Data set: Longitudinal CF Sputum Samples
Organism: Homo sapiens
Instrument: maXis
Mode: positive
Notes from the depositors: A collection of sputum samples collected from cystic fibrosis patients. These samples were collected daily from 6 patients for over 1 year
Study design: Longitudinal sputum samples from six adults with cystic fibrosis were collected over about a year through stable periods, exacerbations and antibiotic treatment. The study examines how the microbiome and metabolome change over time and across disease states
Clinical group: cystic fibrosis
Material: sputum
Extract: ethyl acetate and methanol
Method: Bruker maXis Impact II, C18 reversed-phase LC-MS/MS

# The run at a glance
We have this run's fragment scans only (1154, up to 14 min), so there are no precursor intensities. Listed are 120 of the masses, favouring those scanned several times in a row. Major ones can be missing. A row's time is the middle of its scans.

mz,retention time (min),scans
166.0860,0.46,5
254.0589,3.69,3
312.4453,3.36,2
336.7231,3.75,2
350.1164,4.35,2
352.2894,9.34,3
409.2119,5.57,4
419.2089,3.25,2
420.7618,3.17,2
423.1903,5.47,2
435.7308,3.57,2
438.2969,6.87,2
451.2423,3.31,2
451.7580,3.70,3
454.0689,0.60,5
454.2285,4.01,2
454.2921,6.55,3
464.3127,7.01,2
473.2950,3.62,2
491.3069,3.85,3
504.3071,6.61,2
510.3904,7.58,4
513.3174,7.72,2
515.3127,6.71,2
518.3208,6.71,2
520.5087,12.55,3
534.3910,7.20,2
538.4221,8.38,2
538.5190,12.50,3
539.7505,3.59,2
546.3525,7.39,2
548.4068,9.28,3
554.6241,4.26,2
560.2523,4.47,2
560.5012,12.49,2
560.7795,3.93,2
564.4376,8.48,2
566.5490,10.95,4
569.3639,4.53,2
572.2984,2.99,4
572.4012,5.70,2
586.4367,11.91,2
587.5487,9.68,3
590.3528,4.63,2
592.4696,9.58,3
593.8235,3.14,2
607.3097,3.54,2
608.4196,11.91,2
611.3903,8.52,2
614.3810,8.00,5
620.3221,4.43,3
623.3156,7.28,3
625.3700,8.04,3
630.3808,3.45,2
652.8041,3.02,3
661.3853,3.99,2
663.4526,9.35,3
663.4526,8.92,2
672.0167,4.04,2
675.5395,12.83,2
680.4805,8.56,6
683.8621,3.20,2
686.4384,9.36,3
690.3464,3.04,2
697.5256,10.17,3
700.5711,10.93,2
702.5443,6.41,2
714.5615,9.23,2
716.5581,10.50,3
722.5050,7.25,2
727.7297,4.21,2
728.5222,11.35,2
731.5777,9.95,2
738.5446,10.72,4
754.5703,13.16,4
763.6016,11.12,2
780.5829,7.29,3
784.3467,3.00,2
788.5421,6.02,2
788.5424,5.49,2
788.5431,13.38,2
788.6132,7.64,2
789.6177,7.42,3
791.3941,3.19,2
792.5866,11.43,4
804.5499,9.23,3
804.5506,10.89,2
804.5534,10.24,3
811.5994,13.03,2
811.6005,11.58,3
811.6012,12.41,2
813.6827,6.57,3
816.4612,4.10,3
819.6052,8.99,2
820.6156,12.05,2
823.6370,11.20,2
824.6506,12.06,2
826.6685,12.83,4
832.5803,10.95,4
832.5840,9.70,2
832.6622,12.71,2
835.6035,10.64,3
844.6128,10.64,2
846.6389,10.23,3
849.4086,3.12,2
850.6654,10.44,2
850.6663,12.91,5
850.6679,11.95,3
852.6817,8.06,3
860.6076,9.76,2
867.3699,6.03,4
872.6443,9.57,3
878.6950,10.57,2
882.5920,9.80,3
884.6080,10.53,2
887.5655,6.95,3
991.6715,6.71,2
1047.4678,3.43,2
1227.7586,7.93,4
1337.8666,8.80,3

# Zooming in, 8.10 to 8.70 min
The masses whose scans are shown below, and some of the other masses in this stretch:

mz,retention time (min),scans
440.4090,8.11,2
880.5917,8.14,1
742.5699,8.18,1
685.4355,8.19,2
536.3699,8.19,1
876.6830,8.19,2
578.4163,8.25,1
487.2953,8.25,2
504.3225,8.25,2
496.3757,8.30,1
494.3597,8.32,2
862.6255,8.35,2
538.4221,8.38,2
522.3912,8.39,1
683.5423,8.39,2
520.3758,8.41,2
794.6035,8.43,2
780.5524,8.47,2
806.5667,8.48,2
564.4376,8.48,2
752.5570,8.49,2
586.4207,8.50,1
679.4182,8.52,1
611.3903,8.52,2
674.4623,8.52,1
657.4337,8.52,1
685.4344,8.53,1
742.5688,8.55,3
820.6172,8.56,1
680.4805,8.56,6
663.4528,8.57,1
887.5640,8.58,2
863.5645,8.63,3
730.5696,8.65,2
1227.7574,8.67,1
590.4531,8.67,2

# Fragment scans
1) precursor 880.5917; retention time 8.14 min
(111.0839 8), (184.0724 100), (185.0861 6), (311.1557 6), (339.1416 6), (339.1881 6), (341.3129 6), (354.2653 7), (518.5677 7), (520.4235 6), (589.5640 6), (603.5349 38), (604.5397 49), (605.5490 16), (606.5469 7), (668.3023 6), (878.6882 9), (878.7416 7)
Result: Best ion formula, uncertain: C45H87NO13P+. Estimated probability 0.58.
Fragment ions: 339.1416 = C17H23O7+ | 354.2653 = C20H36NO4+ | 518.5677 = C36H72N+ | 589.5640 = C36H78O3P+ | 603.5349 = C39H71O4+ | 605.5490 = C39H73O4+

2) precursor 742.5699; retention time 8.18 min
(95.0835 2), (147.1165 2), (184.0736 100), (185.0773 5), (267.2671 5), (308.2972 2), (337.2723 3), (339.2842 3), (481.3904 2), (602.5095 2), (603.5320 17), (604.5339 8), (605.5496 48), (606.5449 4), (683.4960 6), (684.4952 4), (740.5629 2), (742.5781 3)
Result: Likely the lipid PC O-34:3 (C42H80NO7P, [M+H]+). A better scan would help confirm this. Estimated probability 0.70.
Fragment ions: 267.2671 = C18H35O+ | 603.5320 = C39H71O4+ (C3H10NO3P lost) | 605.5496 = C39H73O4+ (C3H8NO3P lost) | 606.5449 = C38H72NO4+ (C4H9O3P lost) | 683.4960 = C39H72O7P+ (C3H9N lost) | 742.5781 = C42H81NO7P+ (precursor)

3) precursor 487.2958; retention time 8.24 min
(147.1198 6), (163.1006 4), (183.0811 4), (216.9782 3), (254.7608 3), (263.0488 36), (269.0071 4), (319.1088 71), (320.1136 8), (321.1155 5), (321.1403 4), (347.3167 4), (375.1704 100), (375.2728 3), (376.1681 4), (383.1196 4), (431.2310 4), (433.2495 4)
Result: Tentatively CC(C)(C)c1cc2c(c(C(C)(C)C)c1)OP(=O)(O)Oc1c(cc(C(C)(C)C)cc1C(C)(C)C)C2 (C29H43O4P, [M+H]+). Estimated probability 0.52. Class: Organic phosphoric acids and derivatives.
Fragment ions: 183.0811 = C13H11O+ | 319.1088 = C17H20O4P+ (C12H24 lost) | 375.1704 = C21H28O4P+ (C8H16 lost)
Candidates for C29H43O4P [M+H]+, with the chance of each: CC(C)(C)c1cc2c(c(C(C)(C)C)c1)OP(=O)(O)Oc1c(cc(C(C)(C)C)cc1C(C)(C)C)C2 (0.52) | CC(C)(C)c1ccc2c(C(C)(C)C)c1Cc1c(C(C)(C)C)ccc(c1C(C)(C)C)OP(=O)(O)O2 (0.04) | COP1(=O)Oc2c(cc(C(C)(C)C)cc2C(C)(C)C)-c2cc(C(C)(C)C)cc(C(C)(C)C)c2O1 (0.04) | CC(C)(C)c1cc2c(c(C(C)(C)C)c1)Cc1c(cc(C(C)(C)C)cc1C(C)(C)C)OP(=O)(O)O2 (0.04) | none of these (0.36)

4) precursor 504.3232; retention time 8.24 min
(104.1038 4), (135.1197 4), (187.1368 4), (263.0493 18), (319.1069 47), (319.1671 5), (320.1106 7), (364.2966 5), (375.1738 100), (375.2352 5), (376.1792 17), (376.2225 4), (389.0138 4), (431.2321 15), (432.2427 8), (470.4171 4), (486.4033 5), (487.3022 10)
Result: Elutes with scan 3, and the two masses fit one molecule, C29H43O4P, as [M+H]+ there and [M+NH4]+ here. The ion is then C29H47NO4P+.

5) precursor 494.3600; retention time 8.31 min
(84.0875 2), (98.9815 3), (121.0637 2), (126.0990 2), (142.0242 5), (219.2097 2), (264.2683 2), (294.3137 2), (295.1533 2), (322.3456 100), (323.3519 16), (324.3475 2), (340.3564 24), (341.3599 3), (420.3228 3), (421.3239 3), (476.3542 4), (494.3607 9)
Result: Level 3: C25H52NO6P | [M+H]+ | LPE O-20:1 or isomer. The chain is known only by its carbons and double bonds. (ether lysophosphatidylethanolamine).
Fragment ions: 322.3456 = C22H44N+ (C3H9O6P lost) | 340.3564 = C22H46NO+ (C3H7O5P lost) | 420.3228 = C22H47NO4P+ (C3H6O2 lost) | 494.3607 = C25H53NO6P+ (precursor)

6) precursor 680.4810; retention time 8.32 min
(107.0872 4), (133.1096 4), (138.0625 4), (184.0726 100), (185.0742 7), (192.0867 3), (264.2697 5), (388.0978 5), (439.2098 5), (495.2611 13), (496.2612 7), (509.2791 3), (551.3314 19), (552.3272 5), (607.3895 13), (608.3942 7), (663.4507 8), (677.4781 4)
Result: Best ion formula, uncertain: C42H67NO4P+. A better scan would help confirm this. Estimated probability 0.89.
Fragment ions: 264.2697 = C18H34N+ | 496.2612 = C29H39NO4P+ (C13H28 lost) | 607.3895 = C38H56O4P+ (C4H11N lost) | 663.4507 = C42H64O4P+ (NH3 lost)

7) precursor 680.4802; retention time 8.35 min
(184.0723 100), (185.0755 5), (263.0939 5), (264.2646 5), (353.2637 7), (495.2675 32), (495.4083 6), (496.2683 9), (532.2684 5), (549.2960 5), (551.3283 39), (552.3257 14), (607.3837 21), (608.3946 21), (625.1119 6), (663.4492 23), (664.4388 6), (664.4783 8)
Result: The ion is C42H67NO4P+. Estimated probability 0.91.
Fragment ions: 495.2675 = C30H40O4P+ (C12H27N lost) | 551.3283 = C34H48O4P+ (C8H19N lost) | 552.3257 = C33H47NO4P+ (C9H20 lost) | 608.3946 = C38H57O4P+• | 663.4492 = C42H64O4P+ (NH3 lost)

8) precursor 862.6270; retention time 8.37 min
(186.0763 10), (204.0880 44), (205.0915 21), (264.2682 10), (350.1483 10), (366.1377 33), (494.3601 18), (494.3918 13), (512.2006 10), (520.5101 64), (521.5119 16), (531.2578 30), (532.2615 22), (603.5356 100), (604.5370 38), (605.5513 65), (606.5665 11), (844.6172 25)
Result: Likely the lipid Hex2Cer 34:1;O2 (C46H87NO13, [M+H]+). Estimated probability 0.75.
Fragment ions: 186.0763 = C8H12NO4+ | 264.2682 = C18H34N+ | 350.1483 = C22H22O4+• | 366.1377 = C14H24NO10+ | 494.3601 = C29H50O6+• | 520.5101 = C34H66NO2+ | 603.5356 = C39H71O4+ | 605.5513 = C39H73O4+ | 844.6172 = C46H86NO12+ (H2O lost)

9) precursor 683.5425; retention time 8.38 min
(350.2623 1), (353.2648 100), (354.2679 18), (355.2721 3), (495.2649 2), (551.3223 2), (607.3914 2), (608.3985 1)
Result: The ion is C38H76NaO8+. Estimated probability 0.99.
Fragment ions: 353.2648 = C19H38NaO4+

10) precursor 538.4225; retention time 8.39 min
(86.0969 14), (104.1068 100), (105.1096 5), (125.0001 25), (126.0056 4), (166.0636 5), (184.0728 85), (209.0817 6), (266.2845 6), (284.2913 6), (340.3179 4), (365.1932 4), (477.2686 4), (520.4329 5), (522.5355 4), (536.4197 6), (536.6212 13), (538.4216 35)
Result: Tentatively the lipid LPC O-20:0 (C28H60NO6P, [M+H]+). Estimated probability 0.65.
Fragment ions: 86.0969 = C5H12N+ | 104.1068 = C5H14NO+ | 125.0001 = C2H6O4P+ | 266.2845 = C18H36N+ | 538.4216 = C28H61NO6P+ (precursor)

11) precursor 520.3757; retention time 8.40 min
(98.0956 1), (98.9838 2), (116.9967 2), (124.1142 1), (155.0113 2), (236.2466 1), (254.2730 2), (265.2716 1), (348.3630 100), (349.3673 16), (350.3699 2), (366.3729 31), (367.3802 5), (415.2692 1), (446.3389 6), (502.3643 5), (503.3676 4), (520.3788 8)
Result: Likely the lipid LPE O-22:2 (C27H54NO6P, [M+H]+). Estimated probability 0.87.
Fragment ions: 348.3630 = C24H46N+ (C3H9O6P lost) | 366.3729 = C24H48NO+ (C3H7O5P lost) | 446.3389 = C24H49NO4P+ (C3H6O2 lost) | 502.3643 = C27H53NO5P+ (H2O lost) | 520.3788 = C27H55NO6P+ (precursor)

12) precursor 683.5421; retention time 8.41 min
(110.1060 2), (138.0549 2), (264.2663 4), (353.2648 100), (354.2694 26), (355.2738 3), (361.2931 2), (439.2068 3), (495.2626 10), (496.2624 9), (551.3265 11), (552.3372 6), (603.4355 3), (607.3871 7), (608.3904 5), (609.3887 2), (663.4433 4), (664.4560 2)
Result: The ion is C38H76NaO8+. A better scan would help confirm this. Estimated probability 0.97.
Fragment ions: 353.2648 = C19H38NaO4+

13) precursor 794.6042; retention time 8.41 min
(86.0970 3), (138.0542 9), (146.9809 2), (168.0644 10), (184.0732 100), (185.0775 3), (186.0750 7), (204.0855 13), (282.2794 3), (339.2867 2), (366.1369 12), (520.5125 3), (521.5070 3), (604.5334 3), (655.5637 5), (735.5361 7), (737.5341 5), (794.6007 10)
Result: Likely formula C46H84NO7P ([M+H]+, ion C46H85NO7P+). Estimated probability 0.75. Class: Glycerophospholipids.
Fragment ions: 138.0542 = C7H8NO2+ | 168.0644 = C8H10NO3+ | 655.5637 = C43H75O4+ (C3H10NO3P lost) | 794.6007 = C46H85NO7P+ (precursor)

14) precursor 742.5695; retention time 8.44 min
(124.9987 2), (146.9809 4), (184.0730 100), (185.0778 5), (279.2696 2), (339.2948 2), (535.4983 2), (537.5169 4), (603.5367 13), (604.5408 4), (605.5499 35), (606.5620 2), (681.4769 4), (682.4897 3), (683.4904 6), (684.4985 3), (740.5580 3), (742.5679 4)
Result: Likely formula C42H80NO7P ([M+H]+, ion C42H81NO7P+). Estimated probability 0.90. Class: Glycerophospholipids.
Fragment ions: 603.5367 = C39H71O4+ (C3H10NO3P lost) | 605.5499 = C39H73O4+ (C3H8NO3P lost) | 742.5679 = C42H81NO7P+ (precursor)

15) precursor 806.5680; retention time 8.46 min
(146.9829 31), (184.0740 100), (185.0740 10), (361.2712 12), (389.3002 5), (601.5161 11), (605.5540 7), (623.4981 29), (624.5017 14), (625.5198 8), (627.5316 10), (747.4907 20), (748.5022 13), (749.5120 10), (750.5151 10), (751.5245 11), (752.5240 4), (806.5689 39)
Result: Likely formula C46H80NO8P ([M+H]+, ion C46H81NO8P+). Estimated probability 0.90. Class: Glycerophospholipids.
Fragment ions: 146.9829 = C4H4O4P+ | 361.2712 = C23H37O3+ | 601.5161 = C39H69O4+ | 625.5198 = C41H69O4+ (C5H12NO4P lost) | 627.5316 = C41H71O4+ (C5H10NO4P lost) | 747.4907 = C43H72O8P+ (C3H9N lost) | 748.5022 = C43H73O8P+• | 749.5120 = C43H74O8P+ (C3H7N lost) | 751.5245 = C43H76O8P+ (C3H5N lost) | 752.5240 = C42H75NO8P+ (C4H6 lost) | 806.5689 = C46H81NO8P+ (precursor)

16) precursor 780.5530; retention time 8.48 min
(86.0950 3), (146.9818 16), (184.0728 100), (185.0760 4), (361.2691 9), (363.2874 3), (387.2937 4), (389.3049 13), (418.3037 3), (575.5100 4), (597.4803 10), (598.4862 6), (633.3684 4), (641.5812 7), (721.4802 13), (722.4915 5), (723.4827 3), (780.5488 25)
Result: Best ion formula, uncertain: C42H80NNaO8P+. Estimated probability 0.62. Class: Glycerophospholipids.
Fragment ions: 146.9818 = C2H5NaO4P+ | 361.2691 = C21H38NaO3+ | 389.3049 = C25H41O3+ | 641.5812 = C41H78NaO3+ (CH2NO5P lost) | 721.4802 = C39H71NaO8P+ (C3H9N lost) | 780.5488 = C42H80NNaO8P+ (precursor)

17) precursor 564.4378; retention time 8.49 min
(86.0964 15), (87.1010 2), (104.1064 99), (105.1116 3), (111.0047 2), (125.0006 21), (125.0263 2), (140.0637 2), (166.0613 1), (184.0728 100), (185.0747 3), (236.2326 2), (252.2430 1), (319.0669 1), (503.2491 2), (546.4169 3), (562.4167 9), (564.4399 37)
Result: Tentatively the lipid LPC O-22:1 (C30H62NO6P, [M+H]+). Estimated probability 0.93.
Fragment ions: 86.0964 = C5H12N+ | 104.1064 = C5H14NO+ | 125.0006 = C2H6O4P+ | 564.4399 = C30H63NO6P+ (precursor)

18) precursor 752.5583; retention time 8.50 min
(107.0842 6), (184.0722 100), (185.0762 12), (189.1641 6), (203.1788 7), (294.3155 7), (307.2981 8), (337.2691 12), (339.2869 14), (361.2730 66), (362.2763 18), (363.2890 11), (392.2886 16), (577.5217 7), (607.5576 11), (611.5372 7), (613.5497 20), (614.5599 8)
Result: The ion is C43H79NO7P+. Estimated probability 0.99. Class: Glycerophospholipids.
Fragment ions: 107.0842 = C8H11+ | 189.1641 = C14H21+ | 203.1788 = C15H23+ | 294.3155 = C20H40N+ | 307.2981 = C21H39O+ | 339.2869 = C21H39O3+ | 361.2730 = C23H37O3+ | 363.2890 = C23H39O3+ | 392.2886 = C24H40O4+• | 611.5372 = C41H71O3+ (C2H8NO4P lost)

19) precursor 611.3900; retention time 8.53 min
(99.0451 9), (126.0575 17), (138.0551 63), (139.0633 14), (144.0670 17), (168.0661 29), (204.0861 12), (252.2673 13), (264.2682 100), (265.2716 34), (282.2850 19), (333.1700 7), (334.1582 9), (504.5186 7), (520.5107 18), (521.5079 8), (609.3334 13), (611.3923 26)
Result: Best ion formula, uncertain: C32H55N2O9+. Estimated probability 0.57.
Fragment ions: 138.0551 = C7H8NO2+ | 139.0633 = C7H9NO2+• | 144.0670 = C9H8N2+• | 168.0661 = C8H10NO3+ | 204.0861 = C8H14NO5+ | 252.2673 = C17H34N+ | 264.2682 = C18H34N+ | 333.1700 = C19H25O5+ | 334.1582 = C25H20N+ | 611.3923 = C32H55N2O9+ (precursor)

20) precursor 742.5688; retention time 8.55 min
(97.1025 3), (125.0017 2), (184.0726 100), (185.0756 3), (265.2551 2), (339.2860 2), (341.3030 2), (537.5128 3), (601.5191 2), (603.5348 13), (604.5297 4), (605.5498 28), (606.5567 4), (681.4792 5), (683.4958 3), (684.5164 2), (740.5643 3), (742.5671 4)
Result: Tentatively the lipid PC O-34:3 (C42H80NO7P, [M+H]+). A better scan would help confirm this. Estimated probability 0.69.
Fragment ions: 603.5348 = C39H71O4+ (C3H10NO3P lost) | 605.5498 = C39H73O4+ (C3H8NO3P lost) | 606.5567 = C35H77NO4P+ (C7H4O3 lost)

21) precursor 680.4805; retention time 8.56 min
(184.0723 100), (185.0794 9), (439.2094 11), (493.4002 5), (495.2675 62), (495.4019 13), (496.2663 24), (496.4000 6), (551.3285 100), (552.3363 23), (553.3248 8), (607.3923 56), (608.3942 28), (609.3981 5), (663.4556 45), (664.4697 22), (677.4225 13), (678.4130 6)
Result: The ion is C42H67NO4P+. Estimated probability 0.91.
Fragment ions: 495.2675 = C30H40O4P+ (C12H27N lost) | 551.3285 = C34H48O4P+ (C8H19N lost) | 552.3363 = C34H49O4P+• | 607.3923 = C38H56O4P+ (C4H11N lost) | 663.4556 = C42H64O4P+ (NH3 lost)

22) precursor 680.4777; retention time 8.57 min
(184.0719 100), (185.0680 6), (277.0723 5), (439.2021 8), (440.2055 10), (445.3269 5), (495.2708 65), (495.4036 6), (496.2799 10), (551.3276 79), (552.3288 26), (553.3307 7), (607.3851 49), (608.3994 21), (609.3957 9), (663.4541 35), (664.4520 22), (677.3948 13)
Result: The ion is C42H67NO4P+. Estimated probability 0.91.
Fragment ions: 439.2021 = C26H32O4P+ | 551.3276 = C34H48O4P+ (C8H19N lost) | 608.3994 = C38H57O4P+• | 663.4541 = C42H64O4P+ (NH3 lost) | 664.4520 = C41H63NO4P+ (CH4 lost)

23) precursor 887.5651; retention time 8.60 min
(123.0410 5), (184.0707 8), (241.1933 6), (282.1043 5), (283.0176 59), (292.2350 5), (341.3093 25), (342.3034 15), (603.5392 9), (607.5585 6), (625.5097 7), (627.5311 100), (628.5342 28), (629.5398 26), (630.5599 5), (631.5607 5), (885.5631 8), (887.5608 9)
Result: Likely the lipid PI 38:4 (C47H83O13P, [M+H]+). A better scan would help confirm this. Estimated probability 0.79.
Fragment ions: 241.1933 = C18H25+ | 627.5311 = C41H71O4+ | 887.5608 = C47H84O13P+ (precursor)

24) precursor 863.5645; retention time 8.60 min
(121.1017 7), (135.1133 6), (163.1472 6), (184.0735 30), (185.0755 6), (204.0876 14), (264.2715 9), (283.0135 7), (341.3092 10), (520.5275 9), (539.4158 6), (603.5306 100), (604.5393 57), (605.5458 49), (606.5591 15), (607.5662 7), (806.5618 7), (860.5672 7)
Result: Likely formula C45H83O13P ([M+H]+, ion C45H84O13P+). Estimated probability 0.84. Class: Glycerophospholipids.
Fragment ions: 121.1017 = C9H13+ | 163.1472 = C12H19+ | 283.0135 = C15H8O4P+ | 539.4158 = C28H59O9+ | 603.5306 = C39H71O4+ | 604.5393 = C39H72O4+• | 605.5458 = C39H73O4+ | 607.5662 = C39H75O4+

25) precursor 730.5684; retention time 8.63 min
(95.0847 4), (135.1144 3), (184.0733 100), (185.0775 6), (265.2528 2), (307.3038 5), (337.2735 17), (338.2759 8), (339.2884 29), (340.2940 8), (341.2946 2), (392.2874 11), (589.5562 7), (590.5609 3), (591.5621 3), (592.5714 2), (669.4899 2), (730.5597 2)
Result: The ion is C41H81NO7P+. Estimated probability 1.00. Class: Glycerophospholipids.
Fragment ions: 337.2735 = C21H37O3+ | 339.2884 = C21H39O3+ | 589.5562 = C39H73O3+ (C2H8NO4P lost)

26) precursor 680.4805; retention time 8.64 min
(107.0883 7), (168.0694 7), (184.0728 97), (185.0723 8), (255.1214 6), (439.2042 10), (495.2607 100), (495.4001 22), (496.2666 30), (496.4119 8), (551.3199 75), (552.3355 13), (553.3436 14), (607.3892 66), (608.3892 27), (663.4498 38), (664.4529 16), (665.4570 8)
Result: The ion is C42H67NO4P+. Estimated probability 0.91.
Fragment ions: 439.2042 = C26H32O4P+ | 495.4001 = C37H51+ | 552.3355 = C34H49O4P+• | 553.3436 = C34H50O4P+ (C8H17N lost) | 607.3892 = C38H56O4P+ (C4H11N lost) | 608.3892 = C37H55NO4P+ (C5H12 lost) | 663.4498 = C42H64O4P+ (NH3 lost)

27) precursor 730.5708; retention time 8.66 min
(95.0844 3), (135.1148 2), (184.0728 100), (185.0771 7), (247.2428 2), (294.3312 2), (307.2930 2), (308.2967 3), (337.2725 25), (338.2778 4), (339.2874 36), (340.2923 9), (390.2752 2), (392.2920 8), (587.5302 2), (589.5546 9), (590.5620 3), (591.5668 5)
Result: The ion is C41H81NO7P+. Estimated probability 1.00. Class: Glycerophospholipids.
Fragment ions: 337.2725 = C21H37O3+ | 339.2874 = C21H39O3+ | 589.5546 = C39H73O3+ (C2H8NO4P lost) | 591.5668 = C39H75O3+ (C2H6NO4P lost)

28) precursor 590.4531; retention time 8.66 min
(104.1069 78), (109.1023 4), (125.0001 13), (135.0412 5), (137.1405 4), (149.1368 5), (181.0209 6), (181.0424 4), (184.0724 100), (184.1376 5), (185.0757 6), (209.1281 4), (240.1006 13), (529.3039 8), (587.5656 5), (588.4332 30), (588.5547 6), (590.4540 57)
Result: Tentatively the lipid LPC O-24:2 (C32H64NO6P, [M+H]+). Estimated probability 0.51.
Fragment ions: 104.1069 = C5H14NO+ | 125.0001 = C2H6O4P+ | 590.4540 = C32H65NO6P+ (precursor)

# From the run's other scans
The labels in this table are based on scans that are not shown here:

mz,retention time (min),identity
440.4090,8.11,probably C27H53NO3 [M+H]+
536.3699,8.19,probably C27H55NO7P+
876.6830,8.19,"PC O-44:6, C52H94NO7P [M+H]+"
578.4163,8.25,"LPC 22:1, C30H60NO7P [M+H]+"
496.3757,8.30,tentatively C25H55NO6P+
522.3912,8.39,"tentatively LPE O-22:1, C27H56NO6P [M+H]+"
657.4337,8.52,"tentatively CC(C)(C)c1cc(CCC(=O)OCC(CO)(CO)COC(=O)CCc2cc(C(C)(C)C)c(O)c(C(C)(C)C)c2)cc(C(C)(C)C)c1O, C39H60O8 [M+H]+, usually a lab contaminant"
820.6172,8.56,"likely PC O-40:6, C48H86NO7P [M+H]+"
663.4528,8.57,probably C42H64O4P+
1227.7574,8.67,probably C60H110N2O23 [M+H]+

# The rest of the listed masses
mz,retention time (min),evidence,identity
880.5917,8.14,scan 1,tentatively C45H87NO13P+
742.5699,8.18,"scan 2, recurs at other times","likely PC O-34:3, C42H80NO7P [M+H]+ (perhaps background, or a peak's tail)"
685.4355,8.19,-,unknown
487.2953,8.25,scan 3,"tentatively CC(C)(C)c1cc2c(c(C(C)(C)C)c1)OP(=O)(O)Oc1c(cc(C(C)(C)C)cc1C(C)(C)C)C2, C29H43O4P [M+H]+, usually a lab contaminant"
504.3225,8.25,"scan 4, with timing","probably [M+NH4]+ of the molecule that gives 487.2953 (C29H43O4P), usually a lab contaminant"
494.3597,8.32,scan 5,"tentatively LPE O-20:1 or an isomer, C25H52NO6P [M+H]+"
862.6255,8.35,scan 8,"likely Hex2Cer 34:1;O2, C46H87NO13 [M+H]+"
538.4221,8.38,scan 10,"tentatively LPC O-20:0, C28H60NO6P [M+H]+"
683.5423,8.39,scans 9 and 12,C38H76NaO8+
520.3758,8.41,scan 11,"likely LPE O-22:2, C27H54NO6P [M+H]+"
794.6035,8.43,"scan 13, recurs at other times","probably C46H84NO7P [M+H]+ (perhaps background, or a peak's tail)"
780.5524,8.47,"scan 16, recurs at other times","tentatively C42H80NNaO8P+ (perhaps background, or a peak's tail)"
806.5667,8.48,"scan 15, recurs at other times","probably C46H80NO8P [M+H]+ (perhaps background, or a peak's tail)"
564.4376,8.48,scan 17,"tentatively LPC O-22:1, C30H62NO6P [M+H]+"
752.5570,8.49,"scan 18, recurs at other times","C43H79NO7P+ (perhaps background, or a peak's tail)"
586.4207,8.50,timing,probably [M+Na]+ of the molecule that gives 564.4376 (tentatively LPC O-22:1)
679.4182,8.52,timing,"probably [M+Na]+ of the molecule that gives 657.4337 (C39H60O8), usually a lab contaminant"
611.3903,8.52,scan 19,tentatively C32H55N2O9+
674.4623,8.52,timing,"probably [M+NH4]+ of the molecule that gives 657.4337 (C39H60O8), usually a lab contaminant"
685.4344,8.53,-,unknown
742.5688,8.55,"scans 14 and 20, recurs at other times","tentatively PC O-34:3, C42H80NO7P [M+H]+ (perhaps background, or a peak's tail)"
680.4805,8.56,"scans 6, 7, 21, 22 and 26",tentatively C42H67NO4P+
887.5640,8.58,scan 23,"likely PI 38:4, C47H83O13P [M+H]+"
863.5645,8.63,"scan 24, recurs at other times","probably C45H83O13P [M+H]+ (perhaps background, or a peak's tail)"
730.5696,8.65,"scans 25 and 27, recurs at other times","C41H81NO7P+ (perhaps background, or a peak's tail)"
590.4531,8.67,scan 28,"tentatively LPC O-24:2, C32H64NO6P [M+H]+"

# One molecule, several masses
- At 8.25 min, 2 masses probably come from one molecule, tentatively CC(C)(C)c1cc2c(c(C(C)(C)C)c1)OP(=O)(O)Oc1c(cc(C(C)(C)C)cc1C(C)(C)C)C2 (C29H43O4P), usually a lab contaminant: 487.2953 [M+H]+ and 504.3225 [M+NH4]+.
- At 8.48 min, 2 masses probably come from one molecule, tentatively LPC O-22:1 (C30H62NO6P): 564.4376 [M+H]+ and 586.4207 [M+Na]+.
- At 8.52 min, 3 masses probably come from one molecule, tentatively CC(C)(C)c1cc(CCC(=O)OCC(CO)(CO)COC(=O)CCc2cc(C(C)(C)C)c(O)c(C(C)(C)C)c2)cc(C(C)(C)C)c1O (C39H60O8), usually a lab contaminant: 657.4337 [M+H]+, 679.4182 [M+Na]+ and 674.4623 [M+NH4]+.